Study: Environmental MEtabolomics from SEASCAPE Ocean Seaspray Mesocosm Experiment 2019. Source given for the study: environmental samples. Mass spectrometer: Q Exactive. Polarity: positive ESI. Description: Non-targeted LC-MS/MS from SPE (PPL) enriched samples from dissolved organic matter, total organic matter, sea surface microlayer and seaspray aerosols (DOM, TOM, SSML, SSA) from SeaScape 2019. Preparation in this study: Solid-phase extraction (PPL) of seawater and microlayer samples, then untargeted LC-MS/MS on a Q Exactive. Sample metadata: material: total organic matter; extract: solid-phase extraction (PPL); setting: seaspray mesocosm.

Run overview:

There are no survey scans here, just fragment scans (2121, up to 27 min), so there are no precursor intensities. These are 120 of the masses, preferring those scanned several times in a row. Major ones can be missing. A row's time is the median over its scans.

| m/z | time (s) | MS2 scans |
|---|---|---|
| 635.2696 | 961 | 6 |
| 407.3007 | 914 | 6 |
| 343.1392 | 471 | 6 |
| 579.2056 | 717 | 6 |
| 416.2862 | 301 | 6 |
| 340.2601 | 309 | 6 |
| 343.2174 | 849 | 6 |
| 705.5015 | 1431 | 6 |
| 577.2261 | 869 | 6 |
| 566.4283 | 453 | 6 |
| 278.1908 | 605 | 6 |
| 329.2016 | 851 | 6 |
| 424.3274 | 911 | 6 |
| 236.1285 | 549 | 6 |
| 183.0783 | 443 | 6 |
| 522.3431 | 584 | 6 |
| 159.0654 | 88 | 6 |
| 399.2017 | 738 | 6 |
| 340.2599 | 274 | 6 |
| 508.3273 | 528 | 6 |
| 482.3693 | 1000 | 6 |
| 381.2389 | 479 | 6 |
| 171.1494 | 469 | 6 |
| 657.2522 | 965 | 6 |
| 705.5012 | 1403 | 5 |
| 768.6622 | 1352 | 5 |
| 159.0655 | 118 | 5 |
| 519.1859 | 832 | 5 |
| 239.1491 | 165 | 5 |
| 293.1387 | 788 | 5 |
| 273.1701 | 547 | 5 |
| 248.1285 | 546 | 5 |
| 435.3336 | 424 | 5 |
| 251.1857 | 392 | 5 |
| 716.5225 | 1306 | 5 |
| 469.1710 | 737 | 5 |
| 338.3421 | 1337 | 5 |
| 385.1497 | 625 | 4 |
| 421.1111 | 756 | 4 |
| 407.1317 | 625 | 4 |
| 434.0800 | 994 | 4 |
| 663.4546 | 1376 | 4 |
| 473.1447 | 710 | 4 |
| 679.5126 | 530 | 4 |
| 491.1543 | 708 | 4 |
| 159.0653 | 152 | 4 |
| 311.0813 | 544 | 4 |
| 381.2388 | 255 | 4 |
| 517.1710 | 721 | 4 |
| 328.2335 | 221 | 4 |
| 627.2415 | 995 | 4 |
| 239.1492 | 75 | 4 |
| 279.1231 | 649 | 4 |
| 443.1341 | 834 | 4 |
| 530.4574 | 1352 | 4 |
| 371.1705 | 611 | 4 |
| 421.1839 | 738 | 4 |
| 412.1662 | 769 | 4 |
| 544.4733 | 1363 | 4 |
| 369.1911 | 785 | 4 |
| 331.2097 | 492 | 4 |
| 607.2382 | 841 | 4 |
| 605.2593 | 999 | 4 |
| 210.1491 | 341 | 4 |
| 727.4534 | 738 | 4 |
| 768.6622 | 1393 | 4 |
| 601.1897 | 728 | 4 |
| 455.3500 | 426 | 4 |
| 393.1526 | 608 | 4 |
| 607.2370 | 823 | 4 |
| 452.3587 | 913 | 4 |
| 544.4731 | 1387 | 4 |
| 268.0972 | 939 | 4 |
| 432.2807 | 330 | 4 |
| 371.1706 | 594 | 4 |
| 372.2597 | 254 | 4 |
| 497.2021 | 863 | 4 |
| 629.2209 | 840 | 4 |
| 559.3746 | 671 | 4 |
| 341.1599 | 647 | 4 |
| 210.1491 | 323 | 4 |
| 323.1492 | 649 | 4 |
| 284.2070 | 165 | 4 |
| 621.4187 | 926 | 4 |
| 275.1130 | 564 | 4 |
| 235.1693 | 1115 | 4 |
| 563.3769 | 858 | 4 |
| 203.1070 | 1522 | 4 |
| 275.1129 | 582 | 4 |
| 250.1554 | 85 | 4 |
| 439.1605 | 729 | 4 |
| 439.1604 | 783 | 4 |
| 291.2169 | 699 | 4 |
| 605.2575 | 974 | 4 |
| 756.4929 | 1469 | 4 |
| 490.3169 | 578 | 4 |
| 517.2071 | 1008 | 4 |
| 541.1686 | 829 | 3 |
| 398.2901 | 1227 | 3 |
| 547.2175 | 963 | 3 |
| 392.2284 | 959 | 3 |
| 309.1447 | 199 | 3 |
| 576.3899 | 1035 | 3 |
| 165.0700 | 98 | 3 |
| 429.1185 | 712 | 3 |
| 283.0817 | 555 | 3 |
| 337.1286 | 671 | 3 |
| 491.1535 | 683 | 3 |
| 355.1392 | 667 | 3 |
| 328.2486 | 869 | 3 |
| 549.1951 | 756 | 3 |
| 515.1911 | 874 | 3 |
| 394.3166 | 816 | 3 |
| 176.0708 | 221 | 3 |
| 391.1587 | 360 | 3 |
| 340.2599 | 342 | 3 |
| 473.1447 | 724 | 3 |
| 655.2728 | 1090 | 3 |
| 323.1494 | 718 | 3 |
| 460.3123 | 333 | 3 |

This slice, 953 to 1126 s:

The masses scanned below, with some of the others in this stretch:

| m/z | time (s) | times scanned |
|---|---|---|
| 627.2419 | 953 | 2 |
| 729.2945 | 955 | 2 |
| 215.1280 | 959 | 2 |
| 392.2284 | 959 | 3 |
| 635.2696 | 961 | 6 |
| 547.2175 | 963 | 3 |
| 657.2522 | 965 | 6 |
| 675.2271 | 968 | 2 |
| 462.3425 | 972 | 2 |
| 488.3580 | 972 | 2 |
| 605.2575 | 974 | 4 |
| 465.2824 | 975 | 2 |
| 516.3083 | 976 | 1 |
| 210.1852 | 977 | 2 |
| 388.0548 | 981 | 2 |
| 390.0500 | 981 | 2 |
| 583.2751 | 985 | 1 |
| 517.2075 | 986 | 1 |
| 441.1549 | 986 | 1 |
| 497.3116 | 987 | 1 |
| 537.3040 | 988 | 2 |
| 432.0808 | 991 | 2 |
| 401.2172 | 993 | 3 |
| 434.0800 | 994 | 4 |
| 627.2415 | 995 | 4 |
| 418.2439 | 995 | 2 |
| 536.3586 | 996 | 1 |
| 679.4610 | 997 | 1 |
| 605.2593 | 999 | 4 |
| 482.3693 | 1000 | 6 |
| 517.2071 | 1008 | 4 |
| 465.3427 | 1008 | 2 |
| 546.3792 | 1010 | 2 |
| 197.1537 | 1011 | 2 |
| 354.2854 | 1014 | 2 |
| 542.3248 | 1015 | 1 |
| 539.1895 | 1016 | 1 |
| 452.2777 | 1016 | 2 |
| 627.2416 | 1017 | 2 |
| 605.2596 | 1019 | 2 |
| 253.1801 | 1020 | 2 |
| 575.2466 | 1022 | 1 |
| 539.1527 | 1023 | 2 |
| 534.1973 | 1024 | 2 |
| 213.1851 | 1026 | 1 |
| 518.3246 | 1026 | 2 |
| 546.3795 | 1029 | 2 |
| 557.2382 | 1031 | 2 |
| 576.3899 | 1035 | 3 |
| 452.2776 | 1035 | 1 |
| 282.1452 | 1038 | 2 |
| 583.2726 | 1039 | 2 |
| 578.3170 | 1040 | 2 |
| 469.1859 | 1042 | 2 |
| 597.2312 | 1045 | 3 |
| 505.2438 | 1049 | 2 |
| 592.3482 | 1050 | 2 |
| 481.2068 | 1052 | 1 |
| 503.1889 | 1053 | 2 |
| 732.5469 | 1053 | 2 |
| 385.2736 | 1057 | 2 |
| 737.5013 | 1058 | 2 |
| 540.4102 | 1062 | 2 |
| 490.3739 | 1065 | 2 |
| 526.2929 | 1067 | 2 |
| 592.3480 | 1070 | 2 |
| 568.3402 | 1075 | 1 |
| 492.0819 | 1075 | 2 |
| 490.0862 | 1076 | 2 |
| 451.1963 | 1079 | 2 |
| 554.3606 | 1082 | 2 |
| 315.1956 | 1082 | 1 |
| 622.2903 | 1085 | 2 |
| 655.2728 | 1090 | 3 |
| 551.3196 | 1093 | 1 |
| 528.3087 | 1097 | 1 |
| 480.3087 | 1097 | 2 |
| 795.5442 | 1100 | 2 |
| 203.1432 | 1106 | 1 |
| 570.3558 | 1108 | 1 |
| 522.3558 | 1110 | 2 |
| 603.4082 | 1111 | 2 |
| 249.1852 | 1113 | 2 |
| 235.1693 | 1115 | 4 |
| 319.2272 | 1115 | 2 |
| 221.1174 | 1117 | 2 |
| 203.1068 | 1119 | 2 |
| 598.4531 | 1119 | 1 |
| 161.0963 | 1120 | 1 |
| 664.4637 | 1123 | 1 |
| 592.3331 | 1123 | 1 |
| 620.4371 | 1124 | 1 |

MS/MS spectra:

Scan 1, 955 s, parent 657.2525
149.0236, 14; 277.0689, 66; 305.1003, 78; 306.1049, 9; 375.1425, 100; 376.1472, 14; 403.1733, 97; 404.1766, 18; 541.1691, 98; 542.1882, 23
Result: C32H42NaO13+; most likely C32H42O13 as [M+Na]+. No structure assigned.
Peak formulas, by exact mass: 149.0236: C8H5O3+ | 277.0689: C12H14NaO6+ | 305.1003: C14H18NaO6+ | 375.1425: C18H24NaO7+ | 403.1733: C20H28NaO7+ | 541.1691: C26H30NaO11+

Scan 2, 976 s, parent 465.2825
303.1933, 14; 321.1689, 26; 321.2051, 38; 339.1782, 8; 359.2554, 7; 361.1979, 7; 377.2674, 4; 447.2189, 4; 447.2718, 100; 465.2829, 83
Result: C24H42NaO7+; most likely C24H42O7 as [M+Na]+. No structure assigned.
Peak formulas, by exact mass: 303.1933: C17H28NaO3+ | 321.2051: C19H29O4+ | 339.1782: C16H28NaO6+ | 359.2554: C21H36NaO3+ | 361.1979: C19H30NaO5+ | 447.2718: C24H40NaO6+ | 465.2829: C24H42NaO7+ precursor

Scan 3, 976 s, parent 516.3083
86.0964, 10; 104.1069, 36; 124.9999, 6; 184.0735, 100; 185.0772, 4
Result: lysophosphatidylcholine; LPC 18:4; C26H46NO7P; [M+H]+.
Peak formulas, by exact mass: 86.0964: C5H12N+ | 104.1069: C5H14NO+ | 124.9999: C2H6O4P+ | 184.0735: C5H15NO4P+

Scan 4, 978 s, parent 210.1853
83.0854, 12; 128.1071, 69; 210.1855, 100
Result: Ion formula C13H24NO+; adduct and structure open.
Peak formulas, by exact mass: 83.0854: C6H11+ | 128.1071: C7H14NO+ | 210.1855: C13H24NO+ precursor
Chance of each structure for C13H23NO [M+H]+: 0.22 N,N-dicyclohexylformamide, O=CN(C1CCCCC1)C1CCCCC1 | 0.05 N-cyclohexylcyclohexanecarboxamide, O=C(NC1CCCCC1)C1CCCCC1 | 0.73 something else

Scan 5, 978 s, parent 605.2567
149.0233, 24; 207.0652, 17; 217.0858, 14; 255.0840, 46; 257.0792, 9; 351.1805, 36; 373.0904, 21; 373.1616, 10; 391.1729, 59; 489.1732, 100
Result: C29H42NaO12+; most likely C29H42O12 as [M+Na]+. No structure assigned.
Peak formulas, by exact mass: 149.0233: C8H5O3+ | 207.0652: C11H11O4+ | 217.0858: C13H13O3+ | 255.0840: C10H16NaO6+ | 257.0792: C13H14NaO4+ | 351.1805: C19H27O6+ | 373.0904: C17H18NaO8+ | 373.1616: C19H26NaO6+ | 391.1729: C19H28NaO7+ | 489.1732: C23H30NaO10+

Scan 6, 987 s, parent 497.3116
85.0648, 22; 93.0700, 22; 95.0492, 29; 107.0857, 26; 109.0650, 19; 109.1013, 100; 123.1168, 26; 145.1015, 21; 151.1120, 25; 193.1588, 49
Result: Ion formula C27H45O8+; adduct and structure open.
Peak formulas, by exact mass: 85.0648: C5H9O+ | 93.0700: C7H9+ | 95.0492: C6H7O+ | 107.0857: C8H11+ | 109.0650: C7H9O+ | 109.1013: C8H13+ | 123.1168: C9H15+ | 145.1015: C11H13+ | 151.1120: C10H15O+ | 193.1588: C13H21O+

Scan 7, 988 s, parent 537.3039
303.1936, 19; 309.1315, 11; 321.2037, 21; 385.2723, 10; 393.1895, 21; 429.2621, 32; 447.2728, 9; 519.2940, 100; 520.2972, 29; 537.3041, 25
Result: C27H46NaO9+; most likely C27H46O9 as [M+Na]+. No structure assigned.
Peak formulas, by exact mass: 303.1936: C17H28NaO3+ | 309.1315: C14H22NaO6+ | 321.2037: C17H30NaO4+ | 385.2723: C23H38NaO3+ | 393.1895: C19H30NaO7+ | 429.2621: C24H38NaO5+ | 519.2940: C27H44NaO8+ | 537.3041: C27H46NaO9+ precursor

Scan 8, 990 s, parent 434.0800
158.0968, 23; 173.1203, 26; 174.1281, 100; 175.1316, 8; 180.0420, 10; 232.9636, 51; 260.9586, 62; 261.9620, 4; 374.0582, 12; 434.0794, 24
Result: Precursor loses C2H4O2 to 374.0582. Fragments with one fitting formula: 174.1281 C12H16N+, 158.0968 C11H12N+. Formula: undetermined. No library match.

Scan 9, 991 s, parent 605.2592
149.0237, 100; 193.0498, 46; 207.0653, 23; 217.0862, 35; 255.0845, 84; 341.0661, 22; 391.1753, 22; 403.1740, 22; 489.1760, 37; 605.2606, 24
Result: C29H42NaO12+; most likely C29H42O12 as [M+Na]+. No structure assigned. This scan alone may not settle the call.
Peak formulas, by exact mass: 149.0237: C8H5O3+ | 193.0498: C10H9O4+ | 207.0653: C11H11O4+ | 217.0862: C13H13O3+ | 255.0845: C10H16NaO6+ | 391.1753: C21H27O7+ | 605.2606: C29H42NaO12+ precursor

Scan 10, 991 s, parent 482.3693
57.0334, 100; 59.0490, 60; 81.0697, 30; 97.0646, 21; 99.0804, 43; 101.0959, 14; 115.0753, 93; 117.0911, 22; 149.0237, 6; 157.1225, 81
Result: C24H52NO8+; most likely C24H48O8 as [M+NH4]+. No structure assigned. Likely class: Organooxygen compounds.
Peak formulas, by exact mass: 57.0334: C3H5O+ | 59.0490: C3H7O+ | 81.0697: C6H9+ | 97.0646: C6H9O+ | 99.0804: C6H11O+ | 101.0959: C6H13O+ | 115.0753: C6H11O2+ | 117.0911: C6H13O2+ | 149.0237: C8H5O3+ | 157.1225: C9H17O2+
Chance of each structure for C24H48O8 [M+NH4]+: 0.22 C=CCOCC(C)OCC(C)OCC(C)OCC(C)OCC(C)OCC(C)OCC(C)O (in silico) | 0.78 something else

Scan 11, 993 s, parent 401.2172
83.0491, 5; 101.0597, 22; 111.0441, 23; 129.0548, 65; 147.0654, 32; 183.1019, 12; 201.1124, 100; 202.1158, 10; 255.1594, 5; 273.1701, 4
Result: Ion formula C20H33O8+; adduct and structure open. Likely class: Carboxylic acids and derivatives.
Peak formulas, by exact mass: 83.0491: C5H7O+ | 101.0597: C5H9O2+ | 111.0441: C6H7O2+ | 129.0548: C6H9O3+ | 147.0654: C6H11O4+ | 183.1019: C10H15O3+ | 201.1124: C10H17O4+ | 255.1594: C14H23O4+ | 273.1701: C14H25O5+

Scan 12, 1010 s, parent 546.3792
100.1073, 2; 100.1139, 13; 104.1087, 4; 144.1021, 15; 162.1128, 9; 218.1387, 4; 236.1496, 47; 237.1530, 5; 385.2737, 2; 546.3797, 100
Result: Lipid: LDGTS 22:6 (C32H51NO6, [M+H]+).
Peak formulas, by exact mass: 144.1021: C7H14NO2+ | 162.1128: C7H16NO3+ | 218.1387: C10H20NO4+ | 236.1496: C10H22NO5+ | 385.2737: C25H37O3+ | 546.3797: C32H52NO6+ precursor

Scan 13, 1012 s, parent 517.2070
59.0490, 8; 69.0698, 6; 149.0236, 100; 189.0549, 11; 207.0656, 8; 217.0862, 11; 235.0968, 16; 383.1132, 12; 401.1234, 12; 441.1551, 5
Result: Ion formula probably C27H33O10+.
Peak formulas, by exact mass: 59.0490: C3H7O+ | 69.0698: C5H9+ | 149.0236: C8H5O3+ | 189.0549: C11H9O3+ | 207.0656: C11H11O4+ | 217.0862: C13H13O3+ | 235.0968: C13H15O4+ | 383.1132: C21H19O7+ | 401.1234: C21H21O8+ | 441.1551: C24H25O8+

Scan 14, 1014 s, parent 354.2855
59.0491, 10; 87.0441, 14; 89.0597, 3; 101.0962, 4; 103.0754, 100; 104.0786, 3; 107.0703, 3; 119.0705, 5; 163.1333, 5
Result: C17H40NO6+; most likely C17H36O6 as [M+NH4]+. No structure assigned.
Peak formulas, by exact mass: 59.0491: C3H7O+ | 87.0441: C4H7O2+ | 103.0754: C5H11O2+ | 119.0705: C5H11O3+ | 163.1333: C8H19O3+
Chance of each structure for C17H36O6 [M+NH4]+: 0.42 CCCCOCCOCCOCOCCOCCOCCCC | 0.58 something else

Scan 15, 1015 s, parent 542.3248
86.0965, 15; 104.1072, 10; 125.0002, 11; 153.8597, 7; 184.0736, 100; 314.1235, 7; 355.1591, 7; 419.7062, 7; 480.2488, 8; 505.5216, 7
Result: [M+H]+ of LPC 20:5, C28H48NO7P (rule-based lipid annotation).
Peak formulas, by exact mass: 86.0965: C5H12N+ | 104.1072: C5H14NO+ | 125.0002: C2H6O4P+ | 184.0736: C5H15NO4P+

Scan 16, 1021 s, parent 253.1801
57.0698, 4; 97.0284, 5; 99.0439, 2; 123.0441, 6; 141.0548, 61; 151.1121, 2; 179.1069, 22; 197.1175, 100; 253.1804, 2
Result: C15H25O3+; most likely C15H24O3 as [M+H]+. No structure assigned.
Peak formulas, by exact mass: 97.0284: C5H5O2+ | 123.0441: C7H7O2+ | 141.0548: C7H9O3+ | 179.1069: C11H15O2+ | 197.1175: C11H17O3+ | 253.1804: C15H25O3+ precursor
Chance of each structure for C15H24O3 [M+H]+: 0.09 5,7-ditert-butyl-8-oxabicyclo[3.2.1]octane-3,6-dione, CC(C)(C)C1C(=O)C2(C(C)(C)C)CC(=O)CC1O2 | 0.04 CC(C)(C)CC(=O)C=CC=CC(=O)OC(C)(C)C (in silico) | 0.87 something else

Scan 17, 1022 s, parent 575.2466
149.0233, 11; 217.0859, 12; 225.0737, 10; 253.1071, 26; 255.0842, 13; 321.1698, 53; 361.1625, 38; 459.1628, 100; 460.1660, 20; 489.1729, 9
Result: C28H40NaO11+; most likely C28H40O11 as [M+Na]+. No structure assigned.
Peak formulas, by exact mass: 149.0233: C8H5O3+ | 217.0859: C13H13O3+ | 225.0737: C9H14NaO5+ | 253.1071: C13H17O5+ | 255.0842: C10H16NaO6+ | 321.1698: C18H25O5+ | 361.1625: C18H26NaO6+ | 459.1628: C22H28NaO9+ | 489.1729: C23H30NaO10+

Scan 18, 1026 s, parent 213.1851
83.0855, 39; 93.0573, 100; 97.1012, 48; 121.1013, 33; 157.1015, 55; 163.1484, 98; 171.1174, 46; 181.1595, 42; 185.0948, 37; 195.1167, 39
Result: Ion formula C13H25O2+; adduct and structure open.

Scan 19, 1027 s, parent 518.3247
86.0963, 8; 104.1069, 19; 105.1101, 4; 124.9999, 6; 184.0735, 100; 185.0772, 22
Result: Fragments are those of a lysophosphatidylcholine. Mass fits LPC 18:3, C26H48NO7P, as [M+H]+.
Peak formulas, by exact mass: 86.0963: C5H12N+ | 104.1069: C5H14NO+ | 124.9999: C2H6O4P+ | 184.0735: C5H15NO4P+

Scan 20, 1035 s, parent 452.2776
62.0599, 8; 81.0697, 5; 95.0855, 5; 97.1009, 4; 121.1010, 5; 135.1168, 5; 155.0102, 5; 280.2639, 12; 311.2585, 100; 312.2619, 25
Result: Fragments are those of a lysophosphatidylethanolamine. Mass fits LPE 16:1, C21H42NO7P, as [M+H]+.
Peak formulas, by exact mass: 62.0599: C2H8NO+ | 81.0697: C6H9+ | 95.0855: C7H11+ | 97.1009: C7H13+ | 121.1010: C9H13+ | 135.1168: C10H15+ | 155.0102: C3H8O5P+ | 280.2639: C18H34NO+ | 311.2585: C19H35O3+

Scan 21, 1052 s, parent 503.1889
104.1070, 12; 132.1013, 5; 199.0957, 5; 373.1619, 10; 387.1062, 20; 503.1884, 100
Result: Ion formula probably C24H32NaO10+. This scan alone may not settle the call.
Peak formulas, by exact mass: 199.0957: C10H15O4+ | 373.1619: C19H26NaO6+ | 387.1062: C18H20NaO8+ | 503.1884: C24H32NaO10+ precursor

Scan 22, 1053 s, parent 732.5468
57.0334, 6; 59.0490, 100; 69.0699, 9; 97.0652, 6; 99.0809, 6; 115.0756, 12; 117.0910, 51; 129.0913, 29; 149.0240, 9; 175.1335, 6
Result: PPG (12), CC(O)COC(C)COC(C)COC(C)COC(C)COC(C)COC(C)COC(C)COC(C)COC(C)COC(C)COC(C)CO; C36H74O13, [M+NH4]+. No standard was run.
Peak formulas, by exact mass: 57.0334: C3H5O+ | 59.0490: C3H7O+ | 69.0699: C5H9+ | 97.0652: C6H9O+ | 99.0809: C6H11O+ | 115.0756: C6H11O2+ | 117.0910: C6H13O2+ | 129.0913: C7H13O2+ | 149.0240: C8H5O3+ | 175.1335: C9H19O3+
Chance of each structure for C36H74O13 [M+NH4]+: 0.91 PPG (12), CC(O)COC(C)COC(C)COC(C)COC(C)COC(C)COC(C)COC(C)COC(C)COC(C)COC(C)COC(C)CO | 0.09 something else

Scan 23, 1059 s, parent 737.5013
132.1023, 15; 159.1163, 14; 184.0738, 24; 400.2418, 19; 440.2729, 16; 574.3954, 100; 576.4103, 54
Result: Appears at about the same time as scan 22, and together they fit one molecule, C36H74O13, as [M+NH4]+ there and [M+Na]+ here. The ion is then C36H74NaO13+.

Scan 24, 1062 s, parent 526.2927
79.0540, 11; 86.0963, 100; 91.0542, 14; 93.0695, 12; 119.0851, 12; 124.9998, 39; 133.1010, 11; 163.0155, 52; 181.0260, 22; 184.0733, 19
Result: Ion formula probably C27H45NO7P+. Likely class: Glycerophospholipids.
Peak formulas, by exact mass: 79.0540: C6H7+ | 86.0963: C5H12N+ | 91.0542: C7H7+ | 93.0695: C7H9+ | 119.0851: C9H11+ | 124.9998: C2H6O4P+ | 133.1010: C10H13+ | 163.0155: C5H8O4P+ | 181.0260: C5H10O5P+ | 184.0733: C5H15NO4P+

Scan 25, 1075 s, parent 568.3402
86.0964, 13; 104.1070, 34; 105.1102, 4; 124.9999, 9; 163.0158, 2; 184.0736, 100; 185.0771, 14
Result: LPC 22:6, C30H50NO7P, [M+H]+; lysophosphatidylcholine by its class-specific fragments.
Peak formulas, by exact mass: 86.0964: C5H12N+ | 104.1070: C5H14NO+ | 124.9999: C2H6O4P+ | 184.0736: C5H15NO4P+

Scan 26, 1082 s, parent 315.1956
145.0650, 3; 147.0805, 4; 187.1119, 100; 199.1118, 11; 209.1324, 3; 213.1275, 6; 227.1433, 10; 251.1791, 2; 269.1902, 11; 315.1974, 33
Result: [M+H]+, C20H26O3, CC(C)c1ccc2c(c1)C(=O)CC1C(C)(C(=O)O)CCCC21C, 1,4a-dimethyl-9-oxo-7-propan-2-yl-3,4,10,10a-tetrahydro-2H-phenanthrene-1-carboxylic acid [level 2]. Compound class: Prenol lipids.
Peak formulas, by exact mass: 145.0650: C10H9O+ | 147.0805: C10H11O+ | 187.1119: C13H15O+ | 199.1118: C14H15O+ | 209.1324: C16H17+ | 213.1275: C15H17O+ | 227.1433: C16H19O+ | 251.1791: C19H23+ | 269.1902: C19H25O+ | 315.1974: C20H27O3+ precursor

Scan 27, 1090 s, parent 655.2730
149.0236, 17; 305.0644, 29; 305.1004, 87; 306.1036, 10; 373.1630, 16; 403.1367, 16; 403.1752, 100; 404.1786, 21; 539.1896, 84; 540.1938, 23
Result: C33H44NaO12+; most likely C33H44O12 as [M+Na]+. No structure assigned.
Peak formulas, by exact mass: 149.0236: C8H5O3+ | 305.0644: C13H14NaO7+ | 305.1004: C14H18NaO6+ | 373.1630: C19H26NaO6+ | 403.1367: C19H24NaO8+ | 403.1752: C22H27O7+ | 539.1896: C27H32NaO10+

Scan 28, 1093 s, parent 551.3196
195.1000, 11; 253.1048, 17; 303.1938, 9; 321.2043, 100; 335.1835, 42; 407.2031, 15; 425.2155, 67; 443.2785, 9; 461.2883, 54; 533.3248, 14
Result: C28H48NaO9+; most likely C28H48O9 as [M+Na]+. No structure assigned.
Peak formulas, by exact mass: 195.1000: C9H16NaO3+ | 253.1048: C11H18NaO5+ | 303.1938: C17H28NaO3+ | 321.2043: C17H30NaO4+ | 335.1835: C17H28NaO5+ | 407.2031: C20H32NaO7+ | 425.2155: C20H34NaO8+ | 461.2883: C25H42NaO6+

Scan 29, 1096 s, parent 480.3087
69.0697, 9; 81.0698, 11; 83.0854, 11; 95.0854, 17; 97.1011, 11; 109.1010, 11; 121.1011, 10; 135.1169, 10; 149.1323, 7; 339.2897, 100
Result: Lipid: LPE 18:1 (C23H46NO7P, [M+H]+).
Peak formulas, by exact mass: 69.0697: C5H9+ | 81.0698: C6H9+ | 83.0854: C6H11+ | 95.0854: C7H11+ | 97.1011: C7H13+ | 109.1010: C8H13+ | 121.1011: C9H13+ | 135.1169: C10H15+ | 149.1323: C11H17+ | 339.2897: C21H39O3+

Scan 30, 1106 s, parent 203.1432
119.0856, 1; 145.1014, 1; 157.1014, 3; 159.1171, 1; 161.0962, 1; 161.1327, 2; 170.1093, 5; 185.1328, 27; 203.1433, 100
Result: Ion formula C14H19O+; adduct and structure open.
Peak formulas, by exact mass: 119.0856: C9H11+ | 157.1014: C12H13+ | 161.1327: C12H17+ | 170.1093: C13H14+• | 185.1328: C14H17+ | 203.1433: C14H19O+ precursor

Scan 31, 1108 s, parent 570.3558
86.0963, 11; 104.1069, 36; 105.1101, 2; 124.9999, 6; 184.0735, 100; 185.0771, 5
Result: Fragments are those of a lysophosphatidylcholine. Mass fits LPC 22:5, C30H52NO7P, as [M+H]+.
Peak formulas, by exact mass: 86.0963: C5H12N+ | 104.1069: C5H14NO+ | 124.9999: C2H6O4P+ | 184.0735: C5H15NO4P+

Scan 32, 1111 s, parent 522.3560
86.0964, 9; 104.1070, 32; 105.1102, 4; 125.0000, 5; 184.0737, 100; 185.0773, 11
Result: Level 3: LPC 18:1 | C26H52NO7P | [M+H]+.
Peak formulas, by exact mass: 86.0964: C5H12N+ | 104.1070: C5H14NO+ | 125.0000: C2H6O4P+ | 184.0737: C5H15NO4P+

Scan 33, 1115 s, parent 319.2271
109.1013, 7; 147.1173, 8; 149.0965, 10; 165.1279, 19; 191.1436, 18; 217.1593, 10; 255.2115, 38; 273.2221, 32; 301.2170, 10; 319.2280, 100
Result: Level 3: related to the [M+H-H2O]+ ion of 7-hydroxy-1,4a-dimethyl-9-oxo-7-propan-2-yl-2,3,4,4b,5,6,10,10a-octahydrophenanthrene-1-carboxylic acid, CC(C)C1(O)C=C2C(=O)CC3C(C)(C(=O)O)CCCC3(C)C2CC1, with +H2 (+2.0157 Da). Ion formula C20H31O3+. Most simply two more hydrogens (a reduced form), position undetermined. Treat the relationship as a lead only.
Peak formulas, by exact mass: 109.1013: C8H13+ | 147.1173: C11H15+ | 149.0965: C10H13O+ | 165.1279: C11H17O+ | 191.1436: C13H19O+ | 217.1593: C15H21O+ | 255.2115: C19H27+ | 273.2221: C19H29O+ | 301.2170: C20H29O2+ | 319.2280: C20H31O3+ precursor

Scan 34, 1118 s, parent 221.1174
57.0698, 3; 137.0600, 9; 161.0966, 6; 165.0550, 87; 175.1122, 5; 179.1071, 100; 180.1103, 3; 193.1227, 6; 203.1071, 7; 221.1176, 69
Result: Ion formula C13H17O3+; adduct and structure open.
Peak formulas, by exact mass: 137.0600: C8H9O2+ | 161.0966: C11H13O+ | 165.0550: C9H9O3+ | 175.1122: C12H15O+ | 179.1071: C11H15O2+ | 193.1227: C12H17O2+ | 203.1071: C13H15O2+ | 221.1176: C13H17O3+ precursor

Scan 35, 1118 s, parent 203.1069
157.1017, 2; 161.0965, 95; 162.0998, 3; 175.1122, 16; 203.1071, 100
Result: Ion formula C13H15O2+; adduct and structure open.
Peak formulas, by exact mass: 161.0965: C11H13O+ | 175.1122: C12H15O+ | 203.1071: C13H15O2+ precursor

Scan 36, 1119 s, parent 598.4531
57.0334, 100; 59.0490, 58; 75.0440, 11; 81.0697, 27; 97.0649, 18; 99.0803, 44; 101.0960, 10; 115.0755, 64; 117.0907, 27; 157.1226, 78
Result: C30H64NO10+; most likely C30H60O10 as [M+NH4]+. No structure assigned.
Peak formulas, by exact mass: 57.0334: C3H5O+ | 59.0490: C3H7O+ | 75.0440: C3H7O2+ | 81.0697: C6H9+ | 97.0649: C6H9O+ | 99.0803: C6H11O+ | 101.0960: C6H13O+ | 115.0755: C6H11O2+ | 117.0907: C6H13O2+ | 157.1226: C9H17O2+
Chance of each structure for C30H60O10 [M+NH4]+: 0.18 C=CCOCC(C)OCC(C)OCC(C)OCC(C)OCC(C)OCC(C)OCC(C)OCC(C)OCC(C)O (in silico) | 0.05 C=CCOC(C)COC(C)COC(C)COC(C)COC(C)COC(C)COC(C)COC(C)COC(C)CO (in silico) | 0.77 something else

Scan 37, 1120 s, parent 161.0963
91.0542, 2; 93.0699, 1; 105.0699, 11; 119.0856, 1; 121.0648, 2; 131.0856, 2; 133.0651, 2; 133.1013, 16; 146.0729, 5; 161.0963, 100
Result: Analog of 4-Phenyl-3-buten-2-one (CC(=O)C=Cc1ccccc1); mass difference +14.0157, +CH2. That gives C11H12O ([M+H]+). Reads as one more CH2 (methylated form or homolog). The formula is firmer than the structure.
Peak formulas, by exact mass: 91.0542: C7H7+ | 93.0699: C7H9+ | 105.0699: C8H9+ | 119.0856: C9H11+ | 121.0648: C8H9O+ | 131.0856: C10H11+ | 133.1013: C10H13+ | 146.0729: C10H10O+• | 161.0963: C11H13O+ precursor

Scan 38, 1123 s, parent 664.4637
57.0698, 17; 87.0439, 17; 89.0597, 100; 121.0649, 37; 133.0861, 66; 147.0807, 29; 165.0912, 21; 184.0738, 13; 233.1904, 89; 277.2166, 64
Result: C34H66NO11+; most likely C34H62O11 as [M+NH4]+. No structure assigned.
Peak formulas, by exact mass: 57.0698: C4H9+ | 87.0439: C4H7O2+ | 89.0597: C4H9O2+ | 121.0649: C8H9O+ | 133.0861: C6H13O3+ | 147.0807: C10H11O+ | 165.0912: C10H13O2+ | 233.1904: C16H25O+ | 277.2166: C18H29O2+
Chance of each structure for C34H62O11 [M+NH4]+: 0.48 Oxtoxynol-10, CC(C)(C)CC(C)(C)c1ccc(OCCOCCOCCOCCOCCOCCOCCOCCOCCOCCO)cc1 | 0.10 CCCCCCCCc1ccc(OCCOCCOCCOCCOCCOCCOCCOCCOCCOCCO)cc1 | 0.42 something else

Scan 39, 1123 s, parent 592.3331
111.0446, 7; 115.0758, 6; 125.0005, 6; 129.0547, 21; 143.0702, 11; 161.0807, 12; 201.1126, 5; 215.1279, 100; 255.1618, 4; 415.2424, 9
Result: C28H50NO12+; most likely C28H46O12 as [M+NH4]+. No structure assigned.
Peak formulas, by exact mass: 111.0446: C6H7O2+ | 115.0758: C6H11O2+ | 129.0547: C6H9O3+ | 143.0702: C7H11O3+ | 161.0807: C7H13O4+ | 201.1126: C10H17O4+ | 215.1279: C11H19O4+

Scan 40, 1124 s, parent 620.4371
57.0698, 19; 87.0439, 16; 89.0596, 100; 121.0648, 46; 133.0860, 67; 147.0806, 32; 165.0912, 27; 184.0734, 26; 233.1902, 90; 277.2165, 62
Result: Level 3: related to the [M+NH4]+ ion of Nonoxynol-9, CCCCCCCCCc1ccc(OCCOCCOCCOCCOCCOCCOCCOCCOCCO)cc1, with -CH2 (-14.0157 Da). That gives C32H58O10 ([M+NH4]+). Most simply one CH2 fewer (demethylated form or lower homolog), position undetermined. The link is tentative.
Peak formulas, by exact mass: 57.0698: C4H9+ | 87.0439: C4H7O2+ | 89.0596: C4H9O2+ | 121.0648: C8H9O+ | 133.0860: C6H13O3+ | 147.0806: C10H11O+ | 165.0912: C10H13O2+ | 233.1902: C16H25O+ | 277.2165: C18H29O2+

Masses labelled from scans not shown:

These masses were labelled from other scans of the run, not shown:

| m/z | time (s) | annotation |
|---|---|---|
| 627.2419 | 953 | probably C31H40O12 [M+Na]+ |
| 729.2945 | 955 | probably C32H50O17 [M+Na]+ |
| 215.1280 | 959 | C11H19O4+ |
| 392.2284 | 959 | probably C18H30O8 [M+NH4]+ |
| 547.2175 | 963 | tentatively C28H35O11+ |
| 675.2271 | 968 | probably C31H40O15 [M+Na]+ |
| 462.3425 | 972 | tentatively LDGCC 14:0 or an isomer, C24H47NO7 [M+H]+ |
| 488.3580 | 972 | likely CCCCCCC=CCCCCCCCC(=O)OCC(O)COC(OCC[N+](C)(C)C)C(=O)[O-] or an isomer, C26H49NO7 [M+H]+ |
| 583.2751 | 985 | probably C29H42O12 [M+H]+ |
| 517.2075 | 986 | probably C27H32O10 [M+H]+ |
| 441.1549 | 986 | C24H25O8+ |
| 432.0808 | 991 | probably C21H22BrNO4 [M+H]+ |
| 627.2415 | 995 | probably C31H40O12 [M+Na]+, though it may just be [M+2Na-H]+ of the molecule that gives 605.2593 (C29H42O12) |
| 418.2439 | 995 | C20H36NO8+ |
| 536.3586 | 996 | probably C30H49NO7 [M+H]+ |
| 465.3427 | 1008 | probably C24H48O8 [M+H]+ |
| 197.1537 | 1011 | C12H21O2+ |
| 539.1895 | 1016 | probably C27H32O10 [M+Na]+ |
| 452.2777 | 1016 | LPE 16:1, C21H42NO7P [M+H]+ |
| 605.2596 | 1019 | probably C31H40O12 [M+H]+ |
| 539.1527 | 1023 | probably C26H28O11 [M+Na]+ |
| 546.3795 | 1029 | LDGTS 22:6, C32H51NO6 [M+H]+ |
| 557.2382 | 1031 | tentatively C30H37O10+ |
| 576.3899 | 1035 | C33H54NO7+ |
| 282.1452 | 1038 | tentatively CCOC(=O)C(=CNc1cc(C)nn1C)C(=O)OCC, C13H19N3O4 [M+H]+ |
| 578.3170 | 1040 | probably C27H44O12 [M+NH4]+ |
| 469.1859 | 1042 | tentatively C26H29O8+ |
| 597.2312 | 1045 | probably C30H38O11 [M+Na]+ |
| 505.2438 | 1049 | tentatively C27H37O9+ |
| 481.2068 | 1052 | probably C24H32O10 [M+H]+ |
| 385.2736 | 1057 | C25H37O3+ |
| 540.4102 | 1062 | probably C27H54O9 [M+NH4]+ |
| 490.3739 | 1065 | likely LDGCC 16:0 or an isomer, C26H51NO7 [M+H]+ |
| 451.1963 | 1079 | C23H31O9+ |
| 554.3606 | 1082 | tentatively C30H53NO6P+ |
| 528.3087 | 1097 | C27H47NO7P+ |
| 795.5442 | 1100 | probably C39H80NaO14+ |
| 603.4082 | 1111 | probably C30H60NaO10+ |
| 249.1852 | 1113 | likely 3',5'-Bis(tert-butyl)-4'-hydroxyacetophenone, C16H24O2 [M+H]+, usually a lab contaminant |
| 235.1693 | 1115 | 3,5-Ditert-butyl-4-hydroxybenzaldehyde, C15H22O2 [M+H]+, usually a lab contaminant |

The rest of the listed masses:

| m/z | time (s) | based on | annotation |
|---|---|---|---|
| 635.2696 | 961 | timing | probably [M+H]+ of the molecule that gives 657.2522 (C32H42O13) |
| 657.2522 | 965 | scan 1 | probably C32H42O13 [M+Na]+ |
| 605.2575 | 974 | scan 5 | probably C29H42O12 [M+Na]+ |
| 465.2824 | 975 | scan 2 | probably C24H42O7 [M+Na]+ |
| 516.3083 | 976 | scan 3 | LPC 18:4, C26H46NO7P [M+H]+ |
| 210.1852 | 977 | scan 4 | C13H24NO+ |
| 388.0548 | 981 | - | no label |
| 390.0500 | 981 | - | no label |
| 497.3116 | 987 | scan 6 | C27H45O8+ |
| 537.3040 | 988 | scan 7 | probably C27H46O9 [M+Na]+ |
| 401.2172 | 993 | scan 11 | C20H33O8+ |
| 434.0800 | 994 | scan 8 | no label |
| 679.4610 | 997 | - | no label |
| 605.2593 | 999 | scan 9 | probably C29H42O12 [M+Na]+ |
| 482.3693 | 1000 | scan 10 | probably C24H48O8 [M+NH4]+ |
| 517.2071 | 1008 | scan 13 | tentatively C27H33O10+ |
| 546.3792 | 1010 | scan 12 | LDGTS 22:6, C32H51NO6 [M+H]+ |
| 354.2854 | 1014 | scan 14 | probably C17H36O6 [M+NH4]+ |
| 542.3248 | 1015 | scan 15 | LPC 20:5, C28H48NO7P [M+H]+ |
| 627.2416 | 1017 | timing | probably [M+Na]+ of the molecule that gives 605.2596 (C31H40O12) |
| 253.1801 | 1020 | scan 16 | probably C15H24O3 [M+H]+ |
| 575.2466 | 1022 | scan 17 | probably C28H40O11 [M+Na]+ |
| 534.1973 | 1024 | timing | probably [M+NH4]+ of the molecule that gives 539.1527 (C26H28O11) |
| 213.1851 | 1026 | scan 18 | probably C13H25O2+ |
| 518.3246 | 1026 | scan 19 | LPC 18:3, C26H48NO7P [M+H]+ |
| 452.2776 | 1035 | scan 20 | LPE 16:1, C21H42NO7P [M+H]+ |
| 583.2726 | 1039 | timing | probably [M+Na]+ of the molecule that gives 578.3170 (C27H44O12) |
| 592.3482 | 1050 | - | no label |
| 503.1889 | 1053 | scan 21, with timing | probably [M+Na]+ of the molecule that gives 481.2068 (C24H32O10) |
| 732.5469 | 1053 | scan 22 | PPG (12), C36H74O13 [M+NH4]+, usually a lab contaminant |
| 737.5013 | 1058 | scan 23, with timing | probably [M+Na]+ of the molecule that gives 732.5469 (PPG (12)), usually a lab contaminant |
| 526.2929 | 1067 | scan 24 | tentatively C27H45NO7P+ |
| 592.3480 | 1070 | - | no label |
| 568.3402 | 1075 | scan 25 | LPC 22:6, C30H50NO7P [M+H]+ |
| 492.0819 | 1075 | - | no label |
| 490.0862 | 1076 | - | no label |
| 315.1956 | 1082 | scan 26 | putatively 1,4a-dimethyl-9-oxo-7-propan-2-yl-3,4,10,10a-tetrahydro-2H-phenanthrene-1-carboxylic acid, C20H26O3 [M+H]+ |
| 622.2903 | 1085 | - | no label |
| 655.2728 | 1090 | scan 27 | probably C33H44O12 [M+Na]+ |
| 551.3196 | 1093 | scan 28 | probably C28H48O9 [M+Na]+ |
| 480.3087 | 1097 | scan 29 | LPE 18:1, C23H46NO7P [M+H]+ |
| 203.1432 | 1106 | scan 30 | C14H19O+ |
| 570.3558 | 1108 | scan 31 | LPC 22:5, C30H52NO7P [M+H]+ |
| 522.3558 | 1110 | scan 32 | LPC 18:1, C26H52NO7P [M+H]+ |
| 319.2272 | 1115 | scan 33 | C20H31O3+ |
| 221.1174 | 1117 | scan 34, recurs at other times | C13H17O3+ (perhaps background, or a peak's tail) |
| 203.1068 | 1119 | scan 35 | C13H15O2+ |
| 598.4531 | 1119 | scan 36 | probably C30H60O10 [M+NH4]+ |
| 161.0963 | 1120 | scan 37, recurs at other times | probably C11H12O [M+H]+ (perhaps background, or a peak's tail) |
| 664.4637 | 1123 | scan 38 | probably C34H62O11 [M+NH4]+ |
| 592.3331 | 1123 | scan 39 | probably C28H46O12 [M+NH4]+ |
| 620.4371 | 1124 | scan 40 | probably C32H58O10 [M+NH4]+ |

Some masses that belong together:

- At 965 s, 2 masses probably come from one molecule, C32H42O13: 657.2522 [M+Na]+ and 635.2696 [M+H]+.
- At 1019 s, 2 masses probably come from one molecule, C31H40O12: 605.2596 [M+H]+ and 627.2416 [M+Na]+.
- At 1023 s, 2 masses probably come from one molecule, C26H28O11: 539.1527 [M+Na]+ and 534.1973 [M+NH4]+.
- At 1040 s, 2 masses probably come from one molecule, C27H44O12: 578.3170 [M+NH4]+ and 583.2726 [M+Na]+.
- At 1052 s, 2 masses probably come from one molecule, C24H32O10: 481.2068 [M+H]+ and 503.1889 [M+Na]+.
- At 1053 s, 2 masses probably come from one molecule, PPG (12) (C36H74O13), usually a lab contaminant: 732.5469 [M+NH4]+ and 737.5013 [M+Na]+.